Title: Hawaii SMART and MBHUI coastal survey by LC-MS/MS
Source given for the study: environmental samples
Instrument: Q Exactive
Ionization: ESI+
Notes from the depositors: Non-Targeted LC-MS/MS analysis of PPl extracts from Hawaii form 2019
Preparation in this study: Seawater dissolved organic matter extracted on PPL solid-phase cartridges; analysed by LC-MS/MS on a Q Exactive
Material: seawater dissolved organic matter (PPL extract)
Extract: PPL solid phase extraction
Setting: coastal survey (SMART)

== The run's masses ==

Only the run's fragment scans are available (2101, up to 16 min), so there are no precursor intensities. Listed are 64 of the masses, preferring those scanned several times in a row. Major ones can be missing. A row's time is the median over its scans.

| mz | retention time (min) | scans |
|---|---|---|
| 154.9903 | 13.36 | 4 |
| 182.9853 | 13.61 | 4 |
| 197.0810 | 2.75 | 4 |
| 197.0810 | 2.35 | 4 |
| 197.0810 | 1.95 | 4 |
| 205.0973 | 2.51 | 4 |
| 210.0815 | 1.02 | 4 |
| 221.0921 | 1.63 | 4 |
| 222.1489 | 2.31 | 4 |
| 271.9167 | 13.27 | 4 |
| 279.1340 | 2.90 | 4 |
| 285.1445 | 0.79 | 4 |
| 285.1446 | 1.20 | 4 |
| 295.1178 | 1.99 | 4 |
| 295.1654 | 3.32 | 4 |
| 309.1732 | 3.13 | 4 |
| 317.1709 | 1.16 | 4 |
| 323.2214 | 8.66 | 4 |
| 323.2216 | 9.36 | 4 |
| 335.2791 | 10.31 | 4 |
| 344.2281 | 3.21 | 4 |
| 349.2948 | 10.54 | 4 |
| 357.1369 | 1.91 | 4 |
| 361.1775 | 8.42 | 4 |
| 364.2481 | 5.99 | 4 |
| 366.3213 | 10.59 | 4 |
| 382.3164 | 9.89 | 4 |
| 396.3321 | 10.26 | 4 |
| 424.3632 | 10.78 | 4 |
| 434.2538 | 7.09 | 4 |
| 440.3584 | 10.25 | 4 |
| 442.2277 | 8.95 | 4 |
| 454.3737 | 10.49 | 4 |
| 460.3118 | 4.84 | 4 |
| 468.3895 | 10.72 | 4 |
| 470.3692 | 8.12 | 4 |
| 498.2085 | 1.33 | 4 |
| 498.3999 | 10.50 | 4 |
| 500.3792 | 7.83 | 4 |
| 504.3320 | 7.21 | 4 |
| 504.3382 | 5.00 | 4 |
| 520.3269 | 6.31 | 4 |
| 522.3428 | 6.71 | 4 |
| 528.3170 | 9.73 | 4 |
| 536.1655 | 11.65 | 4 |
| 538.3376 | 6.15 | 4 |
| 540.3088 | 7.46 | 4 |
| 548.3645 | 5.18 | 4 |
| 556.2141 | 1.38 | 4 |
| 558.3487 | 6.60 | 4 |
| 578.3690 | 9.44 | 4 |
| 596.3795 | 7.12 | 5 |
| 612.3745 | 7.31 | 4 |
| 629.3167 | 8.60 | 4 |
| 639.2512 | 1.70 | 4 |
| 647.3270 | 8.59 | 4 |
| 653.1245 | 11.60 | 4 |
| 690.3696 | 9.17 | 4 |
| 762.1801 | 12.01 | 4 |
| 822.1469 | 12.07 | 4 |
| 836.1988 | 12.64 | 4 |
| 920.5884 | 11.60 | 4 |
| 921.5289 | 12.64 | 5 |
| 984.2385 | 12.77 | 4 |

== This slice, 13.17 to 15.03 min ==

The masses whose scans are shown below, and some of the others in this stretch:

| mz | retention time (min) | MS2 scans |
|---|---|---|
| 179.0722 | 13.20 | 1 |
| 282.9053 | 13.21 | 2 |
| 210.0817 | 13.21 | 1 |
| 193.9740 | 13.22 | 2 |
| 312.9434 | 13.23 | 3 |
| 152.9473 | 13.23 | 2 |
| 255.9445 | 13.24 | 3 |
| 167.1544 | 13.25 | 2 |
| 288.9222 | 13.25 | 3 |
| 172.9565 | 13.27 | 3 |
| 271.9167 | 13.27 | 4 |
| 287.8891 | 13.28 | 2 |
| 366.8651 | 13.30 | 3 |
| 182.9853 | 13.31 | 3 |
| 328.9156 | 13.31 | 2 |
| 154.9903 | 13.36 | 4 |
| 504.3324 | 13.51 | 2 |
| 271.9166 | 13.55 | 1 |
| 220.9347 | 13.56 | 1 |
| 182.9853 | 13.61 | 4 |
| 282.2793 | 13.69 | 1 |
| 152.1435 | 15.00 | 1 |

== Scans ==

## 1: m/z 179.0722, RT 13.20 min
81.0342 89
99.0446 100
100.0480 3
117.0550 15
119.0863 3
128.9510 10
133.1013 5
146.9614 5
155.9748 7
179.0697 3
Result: Small ions: 117.0550 C5H9O3+, 99.0446 C5H7O2+, 81.0342 C5H5O+.

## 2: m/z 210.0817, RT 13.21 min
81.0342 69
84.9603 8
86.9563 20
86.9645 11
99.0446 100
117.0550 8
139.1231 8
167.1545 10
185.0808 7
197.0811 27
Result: Small ions: 117.0550 C5H9O3+.

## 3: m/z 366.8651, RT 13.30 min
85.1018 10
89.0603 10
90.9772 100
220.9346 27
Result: Reads as inorganic or metal-containing ion. Confidence 0.80.

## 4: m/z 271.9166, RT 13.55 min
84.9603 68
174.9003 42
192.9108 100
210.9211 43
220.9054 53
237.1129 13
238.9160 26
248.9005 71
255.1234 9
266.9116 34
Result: Reads as inorganic or metal-containing ion. Confidence 0.80.

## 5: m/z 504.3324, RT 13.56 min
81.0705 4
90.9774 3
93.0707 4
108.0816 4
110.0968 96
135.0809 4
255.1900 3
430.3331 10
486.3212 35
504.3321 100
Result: Ion C29H46NO6+, likely [M+H]+ of C29H45NO6; structure open. Confidence 0.89.
Peak assignments: 93.0707 C7H9+ | 108.0816 C7H10N+ | 110.0968 C7H12N+ | 430.3331 C27H44NO3+ (loss of C2H2O3) | 504.3321 C29H46NO6+ precursor

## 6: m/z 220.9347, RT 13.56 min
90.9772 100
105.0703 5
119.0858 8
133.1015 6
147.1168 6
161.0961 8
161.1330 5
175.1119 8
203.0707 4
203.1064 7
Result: No confident match or formula.

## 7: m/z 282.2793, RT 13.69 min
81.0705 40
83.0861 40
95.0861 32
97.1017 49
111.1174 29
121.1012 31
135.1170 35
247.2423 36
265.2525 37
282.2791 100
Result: A weak lead: FA 18:1 amide, C18H35NO, [M+H]+. Confidence 0.52.
Peak assignments: 81.0705 C6H9+ | 83.0861 C6H11+ (loss of C12H25NO) | 95.0861 C7H11+ (loss of C11H25NO) | 97.1017 C7H13+ (loss of C11H23NO) | 111.1174 C8H15+ (loss of C10H21NO) | 121.1012 C9H13+ | 135.1170 C10H15+ | 247.2423 C18H31+ (loss of H2O + NH3) | 265.2525 C18H33O+ (loss of NH3) | 282.2791 C18H36NO+ precursor

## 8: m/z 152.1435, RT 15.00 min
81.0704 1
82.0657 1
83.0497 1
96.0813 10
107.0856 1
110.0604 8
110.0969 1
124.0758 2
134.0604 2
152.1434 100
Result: The ion is C10H18N+.

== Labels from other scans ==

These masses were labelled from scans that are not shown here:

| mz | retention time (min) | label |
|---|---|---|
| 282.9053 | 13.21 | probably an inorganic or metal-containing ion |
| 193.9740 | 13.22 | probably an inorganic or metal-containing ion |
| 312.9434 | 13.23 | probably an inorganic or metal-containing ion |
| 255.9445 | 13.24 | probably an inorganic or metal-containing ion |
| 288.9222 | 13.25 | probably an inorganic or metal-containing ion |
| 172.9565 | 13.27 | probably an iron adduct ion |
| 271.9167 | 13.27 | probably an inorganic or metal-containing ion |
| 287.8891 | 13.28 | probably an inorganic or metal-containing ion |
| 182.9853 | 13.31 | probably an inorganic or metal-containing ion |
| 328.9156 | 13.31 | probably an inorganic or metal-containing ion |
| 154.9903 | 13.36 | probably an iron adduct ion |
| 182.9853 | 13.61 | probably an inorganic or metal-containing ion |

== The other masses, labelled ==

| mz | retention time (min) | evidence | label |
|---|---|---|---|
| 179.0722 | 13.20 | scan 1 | not assigned |
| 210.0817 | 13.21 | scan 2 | not assigned |
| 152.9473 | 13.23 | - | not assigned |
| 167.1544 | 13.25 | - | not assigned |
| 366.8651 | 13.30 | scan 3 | probably an inorganic or metal-containing ion |
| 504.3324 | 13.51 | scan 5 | probably C29H45NO6 [M+H]+ |
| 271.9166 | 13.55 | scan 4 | probably an inorganic or metal-containing ion |
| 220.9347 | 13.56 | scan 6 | not assigned |
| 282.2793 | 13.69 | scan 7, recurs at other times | tentatively FA 18:1 amide, C18H35NO [M+H]+, usually a lab contaminant (perhaps background, or a peak's tail) |
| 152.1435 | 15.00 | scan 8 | probably C10H18N+ |